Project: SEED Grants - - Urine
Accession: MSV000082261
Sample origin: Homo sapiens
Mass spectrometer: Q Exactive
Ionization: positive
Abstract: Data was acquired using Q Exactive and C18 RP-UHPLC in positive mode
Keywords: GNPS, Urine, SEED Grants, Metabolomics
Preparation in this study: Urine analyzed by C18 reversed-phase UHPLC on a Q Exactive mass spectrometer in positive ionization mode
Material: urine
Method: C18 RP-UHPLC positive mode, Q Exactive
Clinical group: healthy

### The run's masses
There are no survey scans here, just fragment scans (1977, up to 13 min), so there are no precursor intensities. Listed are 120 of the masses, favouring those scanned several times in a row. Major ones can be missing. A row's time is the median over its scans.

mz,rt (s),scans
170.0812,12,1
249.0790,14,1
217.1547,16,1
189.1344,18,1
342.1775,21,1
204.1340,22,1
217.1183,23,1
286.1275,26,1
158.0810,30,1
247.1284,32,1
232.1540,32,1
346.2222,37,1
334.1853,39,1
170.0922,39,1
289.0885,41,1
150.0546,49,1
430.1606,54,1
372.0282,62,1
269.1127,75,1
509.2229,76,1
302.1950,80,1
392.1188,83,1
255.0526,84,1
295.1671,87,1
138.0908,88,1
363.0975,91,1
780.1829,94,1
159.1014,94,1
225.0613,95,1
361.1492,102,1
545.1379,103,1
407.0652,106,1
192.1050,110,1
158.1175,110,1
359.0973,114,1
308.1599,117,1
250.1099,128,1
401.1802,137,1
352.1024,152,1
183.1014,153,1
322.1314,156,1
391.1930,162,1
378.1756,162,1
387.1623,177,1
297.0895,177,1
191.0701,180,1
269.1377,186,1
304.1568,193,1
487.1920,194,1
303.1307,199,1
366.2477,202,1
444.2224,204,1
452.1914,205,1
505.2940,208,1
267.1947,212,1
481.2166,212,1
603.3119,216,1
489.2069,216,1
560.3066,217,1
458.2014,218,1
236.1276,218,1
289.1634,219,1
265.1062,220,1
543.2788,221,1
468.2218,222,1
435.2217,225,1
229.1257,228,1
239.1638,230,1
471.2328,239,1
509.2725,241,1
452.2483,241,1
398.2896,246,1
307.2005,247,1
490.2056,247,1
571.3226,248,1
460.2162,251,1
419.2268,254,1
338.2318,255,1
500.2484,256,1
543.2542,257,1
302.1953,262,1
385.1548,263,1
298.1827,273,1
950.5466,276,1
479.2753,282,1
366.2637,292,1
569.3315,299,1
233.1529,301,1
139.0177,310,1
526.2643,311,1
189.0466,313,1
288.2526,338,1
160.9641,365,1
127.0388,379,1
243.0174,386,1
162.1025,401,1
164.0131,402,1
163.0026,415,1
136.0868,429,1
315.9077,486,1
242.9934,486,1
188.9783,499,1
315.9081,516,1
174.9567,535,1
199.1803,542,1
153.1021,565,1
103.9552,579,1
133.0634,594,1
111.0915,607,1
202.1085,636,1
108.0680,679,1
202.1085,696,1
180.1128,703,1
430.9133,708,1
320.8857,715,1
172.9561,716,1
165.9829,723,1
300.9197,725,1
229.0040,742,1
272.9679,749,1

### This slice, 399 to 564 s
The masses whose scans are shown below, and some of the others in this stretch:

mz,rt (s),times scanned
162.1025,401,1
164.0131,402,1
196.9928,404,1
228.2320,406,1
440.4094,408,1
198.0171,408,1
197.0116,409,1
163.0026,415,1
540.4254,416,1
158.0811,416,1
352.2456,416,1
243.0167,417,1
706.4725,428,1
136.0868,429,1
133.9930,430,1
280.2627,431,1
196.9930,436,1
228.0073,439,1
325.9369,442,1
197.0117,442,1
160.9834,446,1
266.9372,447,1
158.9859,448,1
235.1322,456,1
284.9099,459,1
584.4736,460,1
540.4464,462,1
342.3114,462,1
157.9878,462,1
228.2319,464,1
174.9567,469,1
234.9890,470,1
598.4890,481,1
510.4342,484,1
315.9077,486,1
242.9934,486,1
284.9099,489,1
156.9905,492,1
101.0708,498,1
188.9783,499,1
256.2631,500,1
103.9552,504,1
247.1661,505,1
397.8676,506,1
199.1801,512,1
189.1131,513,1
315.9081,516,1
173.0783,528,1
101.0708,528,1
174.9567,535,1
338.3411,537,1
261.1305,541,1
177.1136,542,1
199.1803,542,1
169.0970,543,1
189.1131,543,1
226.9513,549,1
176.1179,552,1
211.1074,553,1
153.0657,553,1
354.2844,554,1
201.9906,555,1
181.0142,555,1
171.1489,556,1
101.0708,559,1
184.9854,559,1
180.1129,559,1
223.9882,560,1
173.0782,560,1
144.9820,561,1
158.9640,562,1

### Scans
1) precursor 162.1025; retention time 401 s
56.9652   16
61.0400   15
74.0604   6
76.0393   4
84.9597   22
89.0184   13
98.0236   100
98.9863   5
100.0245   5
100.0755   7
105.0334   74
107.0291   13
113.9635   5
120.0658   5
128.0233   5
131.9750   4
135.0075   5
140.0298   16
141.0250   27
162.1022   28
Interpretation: No confident formula. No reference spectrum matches.

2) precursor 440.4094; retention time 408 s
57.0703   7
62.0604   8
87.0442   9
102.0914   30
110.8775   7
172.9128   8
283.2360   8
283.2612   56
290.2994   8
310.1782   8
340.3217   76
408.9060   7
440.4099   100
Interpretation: Small ions: 102.0914 C5H12NO+, 87.0442 C4H7O2+, 62.0604 C2H8NO+, 57.0703 C4H9+. No confident formula. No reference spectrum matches.

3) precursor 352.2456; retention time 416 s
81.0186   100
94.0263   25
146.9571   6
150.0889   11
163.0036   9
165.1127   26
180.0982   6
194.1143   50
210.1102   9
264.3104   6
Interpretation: Ion C18H35NNaO4+, likely [M+Na]+ of C18H35NO4; structure open. Confidence 0.77.
Possible structures for C18H35NO4 [M+Na]+ (probability):
19% CCCCCCCCC1OOC(CCCCCCCC(N)=O)O1 (in silico)
81% other
Peak formulas, by exact mass:
94.0263 C3H5NNaO+
150.0889 C7H13NNaO+
165.1127 C7H17O4+
194.1143 C9H17NNaO2+
210.1102 C9H17NNaO3+

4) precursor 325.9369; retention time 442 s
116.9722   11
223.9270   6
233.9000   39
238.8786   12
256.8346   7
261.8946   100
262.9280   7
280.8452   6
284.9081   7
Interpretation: Likely inorganic or metal-containing ion. Confidence 0.80.

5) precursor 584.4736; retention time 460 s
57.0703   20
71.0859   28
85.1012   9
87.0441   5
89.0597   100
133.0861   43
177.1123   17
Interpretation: [M+NH4]+ of C30H62O9; a weak lead is CCCCCCCCCCCCCCOCCOCCOCCOCCOCCOCCOCCOCCO or something close to it. Confidence 0.61.
Peak formulas, by exact mass:
57.0703 C4H9+
71.0859 C5H11+
85.1012 C6H13+
87.0441 C4H7O2+
89.0597 C4H9O2+
133.0861 C6H13O3+
177.1123 C8H17O4+

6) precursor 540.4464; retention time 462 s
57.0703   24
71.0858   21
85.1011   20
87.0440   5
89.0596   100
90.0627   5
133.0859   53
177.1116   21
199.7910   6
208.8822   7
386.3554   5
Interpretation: [M+NH4]+ of C28H58O8; a weak lead is CCCCCCCCCCCCCCOCCOCCOCCOCCOCCOCCOCCO or something close to it. Confidence 0.61. Class: Organooxygen compounds.
Peak formulas, by exact mass:
57.0703 C4H9+
71.0858 C5H11+
85.1011 C6H13+
87.0440 C4H7O2+

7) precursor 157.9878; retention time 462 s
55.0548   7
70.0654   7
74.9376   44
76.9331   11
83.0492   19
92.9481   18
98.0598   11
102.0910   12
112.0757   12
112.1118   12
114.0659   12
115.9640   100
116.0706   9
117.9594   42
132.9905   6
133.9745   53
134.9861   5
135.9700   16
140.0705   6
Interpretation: No confident formula. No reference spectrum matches.

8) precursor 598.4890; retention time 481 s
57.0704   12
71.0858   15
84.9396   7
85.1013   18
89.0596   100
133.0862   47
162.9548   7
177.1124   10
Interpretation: [M+NH4]+ of C31H64O9; a weak lead is CCCCCCCCCCCCCCCOCCOCCOCCOCCOCCOCCOCCOCCO or something close to it. Confidence 0.62. Class: Organooxygen compounds.
Peak formulas, by exact mass:
57.0704 C4H9+
71.0858 C5H11+
85.1013 C6H13+

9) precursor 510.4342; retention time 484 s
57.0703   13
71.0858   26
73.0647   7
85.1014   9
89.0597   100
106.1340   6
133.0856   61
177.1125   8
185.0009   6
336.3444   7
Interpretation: [M+NH4]+ of C27H56O7; a weak lead is CCCCCCCCCCCCCCCOCCOCCOCCOCCOCCOCCO or something close to it. Confidence 0.64. Class: Organooxygen compounds.
Peak formulas, by exact mass:
57.0703 C4H9+
71.0858 C5H11+
73.0647 C4H9O+
85.1014 C6H13+

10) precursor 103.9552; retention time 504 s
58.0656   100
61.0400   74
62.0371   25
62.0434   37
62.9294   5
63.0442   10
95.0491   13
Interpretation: No confident formula. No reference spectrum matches.

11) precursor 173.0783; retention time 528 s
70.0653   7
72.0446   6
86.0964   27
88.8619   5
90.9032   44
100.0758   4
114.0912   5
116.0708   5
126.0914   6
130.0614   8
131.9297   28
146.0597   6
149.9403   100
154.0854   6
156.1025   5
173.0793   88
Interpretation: Small ions: 70.0653 C4H8N+. No confident formula. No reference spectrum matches.

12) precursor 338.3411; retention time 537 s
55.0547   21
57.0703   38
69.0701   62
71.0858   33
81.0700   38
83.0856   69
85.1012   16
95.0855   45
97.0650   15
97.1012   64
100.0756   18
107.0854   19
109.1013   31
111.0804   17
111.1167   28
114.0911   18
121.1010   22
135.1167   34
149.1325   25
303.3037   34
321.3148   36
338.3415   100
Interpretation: Ion C22H44NO+, likely [M+H]+ of C22H43NO; structure open. Confidence 0.95. Class: Fatty Acyls.
Peak formulas, by exact mass:
55.0547 C4H7+
57.0703 C4H9+
69.0701 C5H9+
71.0858 C5H11+
81.0700 C6H9+
83.0856 C6H11+
85.1012 C6H13+
95.0855 C7H11+
97.0650 C6H9O+
97.1012 C7H13+
100.0756 C5H10NO+
107.0854 C8H11+
109.1013 C8H13+
111.0804 C7H11O+
111.1167 C8H15+
114.0911 C6H12NO+
121.1010 C9H13+
135.1167 C10H15+
149.1325 C11H17+
303.3037 C22H39+ (loss of H2O + NH3)
321.3148 C22H41O+ (loss of NH3)
338.3415 precursor

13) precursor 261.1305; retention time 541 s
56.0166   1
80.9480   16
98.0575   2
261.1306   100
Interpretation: Ion formula probably C10H22NaO6+. This ion alone may not settle the call.

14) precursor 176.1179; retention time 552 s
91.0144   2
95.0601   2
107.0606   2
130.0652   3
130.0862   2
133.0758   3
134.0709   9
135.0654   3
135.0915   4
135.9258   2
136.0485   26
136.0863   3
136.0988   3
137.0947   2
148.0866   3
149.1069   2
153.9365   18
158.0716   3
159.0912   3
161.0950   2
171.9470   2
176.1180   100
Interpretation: Ion formula probably C10H14N3+.

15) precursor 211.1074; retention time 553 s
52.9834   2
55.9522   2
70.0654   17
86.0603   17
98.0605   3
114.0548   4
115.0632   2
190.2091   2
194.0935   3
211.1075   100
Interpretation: [M+H]+ of C10H14N2O3; a weak lead is Cyclic-Pro-hyp, O=C1C2CC(O)CN2C(=O)C2CCCN12 or something close to it. Confidence 0.59. Class: Carboxylic acids and derivatives.
Peak formulas, by exact mass:
70.0654 C4H8N+
86.0603 C4H8NO+
98.0605 C5H8NO+
114.0548 C5H8NO2+ (loss of C5H7NO)
211.1075 precursor

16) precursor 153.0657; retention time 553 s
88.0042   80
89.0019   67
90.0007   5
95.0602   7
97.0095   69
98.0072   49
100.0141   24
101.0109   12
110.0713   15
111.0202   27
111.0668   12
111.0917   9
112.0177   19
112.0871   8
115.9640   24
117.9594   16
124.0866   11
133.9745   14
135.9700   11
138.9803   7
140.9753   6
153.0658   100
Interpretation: Ion formula probably C7H9N2O2+.

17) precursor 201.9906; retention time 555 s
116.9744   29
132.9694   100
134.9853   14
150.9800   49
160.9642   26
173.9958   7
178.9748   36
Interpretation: Likely inorganic or metal-containing ion. Confidence 0.80.

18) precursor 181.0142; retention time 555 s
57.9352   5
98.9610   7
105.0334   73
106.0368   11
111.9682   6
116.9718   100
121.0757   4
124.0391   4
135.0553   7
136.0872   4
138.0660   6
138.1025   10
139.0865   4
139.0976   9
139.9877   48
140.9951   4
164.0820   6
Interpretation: Likely inorganic or metal-containing ion. Confidence 0.80.

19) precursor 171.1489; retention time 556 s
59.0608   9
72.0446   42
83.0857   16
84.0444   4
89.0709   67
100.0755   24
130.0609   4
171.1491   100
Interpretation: [M+H]+ of C9H18N2O; a weak lead is 3-Cyclohexyl-1,1-dimethylurea, CN(C)C(=O)NC1CCCCC1 or something close to it. Confidence 0.57.
Possible structures for C9H18N2O [M+H]+ (probability):
45% 3-Cyclohexyl-1,1-dimethylurea, CN(C)C(=O)NC1CCCCC1
55% other
Peak formulas, by exact mass:
59.0608 C2H7N2+
72.0446 C3H6NO+ (loss of C6H13N)
83.0857 C6H11+ (loss of C3H8N2O)
84.0444 C4H6NO+ (loss of C5H13N)
89.0709 C3H9N2O+ (loss of C6H10)
100.0755 C5H10NO+ (loss of C4H9N)
171.1491 precursor

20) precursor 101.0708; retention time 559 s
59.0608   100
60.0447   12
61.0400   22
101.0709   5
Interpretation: Ion C4H9N2O+, likely [M+H]+ of C4H8N2O; structure open. Confidence 0.90.
Peak formulas, by exact mass:
59.0608 C2H7N2+ (loss of C2H2O)
60.0447 C2H6NO+ (loss of C2H3N)
101.0709 precursor

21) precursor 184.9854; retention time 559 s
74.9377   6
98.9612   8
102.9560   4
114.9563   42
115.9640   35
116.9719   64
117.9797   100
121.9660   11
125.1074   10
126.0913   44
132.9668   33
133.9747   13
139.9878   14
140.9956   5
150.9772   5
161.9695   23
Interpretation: Likely inorganic or metal-containing ion. Confidence 0.80.

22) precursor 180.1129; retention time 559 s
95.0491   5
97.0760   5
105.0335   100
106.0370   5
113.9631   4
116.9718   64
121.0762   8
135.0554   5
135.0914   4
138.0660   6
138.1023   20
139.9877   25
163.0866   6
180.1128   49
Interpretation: Ion C9H14N3O+, likely [M+H]+ of C9H13N3O; structure open. Confidence 0.82.
Peak formulas, by exact mass:
95.0491 C6H7O+ (loss of C3H7N3)
97.0760 C5H9N2+ (loss of C4H5NO)
105.0335 C7H5O+ (loss of C2H9N3)
121.0762 C7H9N2+ (loss of C2H5NO)
135.0554 C7H7N2O+ (loss of C2H7N)
135.0914 C8H11N2+ (loss of CH3NO)
138.0660 C6H8N3O+ (loss of C3H6)
138.1023 C7H12N3+ (loss of C2H2O)
163.0866 C9H11N2O+ (loss of NH3)
180.1128 precursor

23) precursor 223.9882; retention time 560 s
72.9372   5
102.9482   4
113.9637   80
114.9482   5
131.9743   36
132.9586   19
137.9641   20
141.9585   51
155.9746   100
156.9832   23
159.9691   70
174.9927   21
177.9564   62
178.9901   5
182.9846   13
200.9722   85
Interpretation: Likely inorganic or metal-containing ion. Confidence 0.80.

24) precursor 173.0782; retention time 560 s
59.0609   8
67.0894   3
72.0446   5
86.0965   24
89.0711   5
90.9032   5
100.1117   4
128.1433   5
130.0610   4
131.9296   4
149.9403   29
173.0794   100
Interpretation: No confident formula. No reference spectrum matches.

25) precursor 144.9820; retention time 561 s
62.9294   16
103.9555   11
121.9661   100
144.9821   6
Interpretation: Likely inorganic or metal-containing ion. Confidence 0.80.

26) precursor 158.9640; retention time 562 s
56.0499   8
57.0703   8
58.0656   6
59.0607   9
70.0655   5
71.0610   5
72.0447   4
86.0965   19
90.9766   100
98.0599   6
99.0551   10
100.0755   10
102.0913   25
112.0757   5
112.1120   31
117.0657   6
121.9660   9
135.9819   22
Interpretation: Likely salt cluster ion. This scan alone may not settle the call. Confidence 0.78.

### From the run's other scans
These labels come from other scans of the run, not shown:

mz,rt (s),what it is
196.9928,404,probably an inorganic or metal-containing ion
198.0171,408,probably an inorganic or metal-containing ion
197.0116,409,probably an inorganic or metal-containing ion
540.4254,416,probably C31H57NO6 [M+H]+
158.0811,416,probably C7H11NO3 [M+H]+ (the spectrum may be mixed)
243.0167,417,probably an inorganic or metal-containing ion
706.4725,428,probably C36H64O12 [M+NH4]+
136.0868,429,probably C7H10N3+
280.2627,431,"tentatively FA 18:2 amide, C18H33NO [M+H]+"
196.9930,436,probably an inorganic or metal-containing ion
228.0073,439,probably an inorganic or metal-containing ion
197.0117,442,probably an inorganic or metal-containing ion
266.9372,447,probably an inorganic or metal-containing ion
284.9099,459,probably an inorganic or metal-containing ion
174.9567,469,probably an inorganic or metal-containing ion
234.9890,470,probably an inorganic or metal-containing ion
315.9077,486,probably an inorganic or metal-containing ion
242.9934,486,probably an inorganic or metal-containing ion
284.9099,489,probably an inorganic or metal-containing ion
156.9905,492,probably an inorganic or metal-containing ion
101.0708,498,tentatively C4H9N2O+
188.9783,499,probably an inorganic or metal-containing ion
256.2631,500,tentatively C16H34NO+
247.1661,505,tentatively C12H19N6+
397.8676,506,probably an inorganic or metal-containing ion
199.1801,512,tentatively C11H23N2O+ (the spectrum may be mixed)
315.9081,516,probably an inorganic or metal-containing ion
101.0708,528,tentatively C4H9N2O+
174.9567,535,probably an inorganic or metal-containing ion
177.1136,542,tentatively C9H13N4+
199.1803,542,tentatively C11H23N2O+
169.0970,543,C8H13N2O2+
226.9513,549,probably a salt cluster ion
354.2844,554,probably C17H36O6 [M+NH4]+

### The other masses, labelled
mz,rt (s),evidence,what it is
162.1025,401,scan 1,unknown
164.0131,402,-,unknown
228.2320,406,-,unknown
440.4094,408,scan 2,unknown
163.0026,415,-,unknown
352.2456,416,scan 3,probably C18H35NO4 [M+Na]+
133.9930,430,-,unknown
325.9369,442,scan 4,probably an inorganic or metal-containing ion
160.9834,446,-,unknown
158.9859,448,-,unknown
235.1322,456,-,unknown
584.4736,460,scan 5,"tentatively CCCCCCCCCCCCCCOCCOCCOCCOCCOCCOCCOCCOCCO or an isomer, C30H62O9 [M+NH4]+, usually a lab contaminant"
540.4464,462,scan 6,"tentatively CCCCCCCCCCCCCCOCCOCCOCCOCCOCCOCCOCCO or an isomer, C28H58O8 [M+NH4]+, usually a lab contaminant"
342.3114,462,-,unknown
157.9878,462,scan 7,unknown
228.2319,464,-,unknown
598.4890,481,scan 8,"tentatively CCCCCCCCCCCCCCCOCCOCCOCCOCCOCCOCCOCCOCCO or an isomer, C31H64O9 [M+NH4]+, usually a lab contaminant"
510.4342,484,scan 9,"tentatively CCCCCCCCCCCCCCCOCCOCCOCCOCCOCCOCCO or an isomer, C27H56O7 [M+NH4]+, usually a lab contaminant"
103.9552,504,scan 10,unknown
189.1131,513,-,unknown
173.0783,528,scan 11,unknown
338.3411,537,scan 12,probably C22H43NO [M+H]+
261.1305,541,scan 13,tentatively C10H22NaO6+
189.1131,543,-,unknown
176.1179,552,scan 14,tentatively C10H14N3+
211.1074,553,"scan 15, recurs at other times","tentatively Cyclic-Pro-hyp or an isomer, C10H14N2O3 [M+H]+ (perhaps background, or a peak's tail)"
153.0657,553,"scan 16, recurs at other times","tentatively C7H9N2O2+ (perhaps background, or a peak's tail)"
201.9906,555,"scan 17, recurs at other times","probably an inorganic or metal-containing ion (perhaps background, or a peak's tail)"
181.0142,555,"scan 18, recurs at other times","probably an inorganic or metal-containing ion (perhaps background, or a peak's tail)"
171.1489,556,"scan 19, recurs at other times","tentatively 3-Cyclohexyl-1,1-dimethylurea or an isomer, C9H18N2O [M+H]+ (perhaps background, or a peak's tail)"
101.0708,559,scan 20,probably C4H8N2O [M+H]+
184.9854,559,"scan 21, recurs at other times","probably an inorganic or metal-containing ion (perhaps background, or a peak's tail)"
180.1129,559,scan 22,probably C9H13N3O [M+H]+
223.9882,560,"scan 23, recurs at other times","probably an inorganic or metal-containing ion (perhaps background, or a peak's tail)"
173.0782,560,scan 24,unknown
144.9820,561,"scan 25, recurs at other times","probably an inorganic or metal-containing ion (perhaps background, or a peak's tail)"
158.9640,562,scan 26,probably a salt cluster ion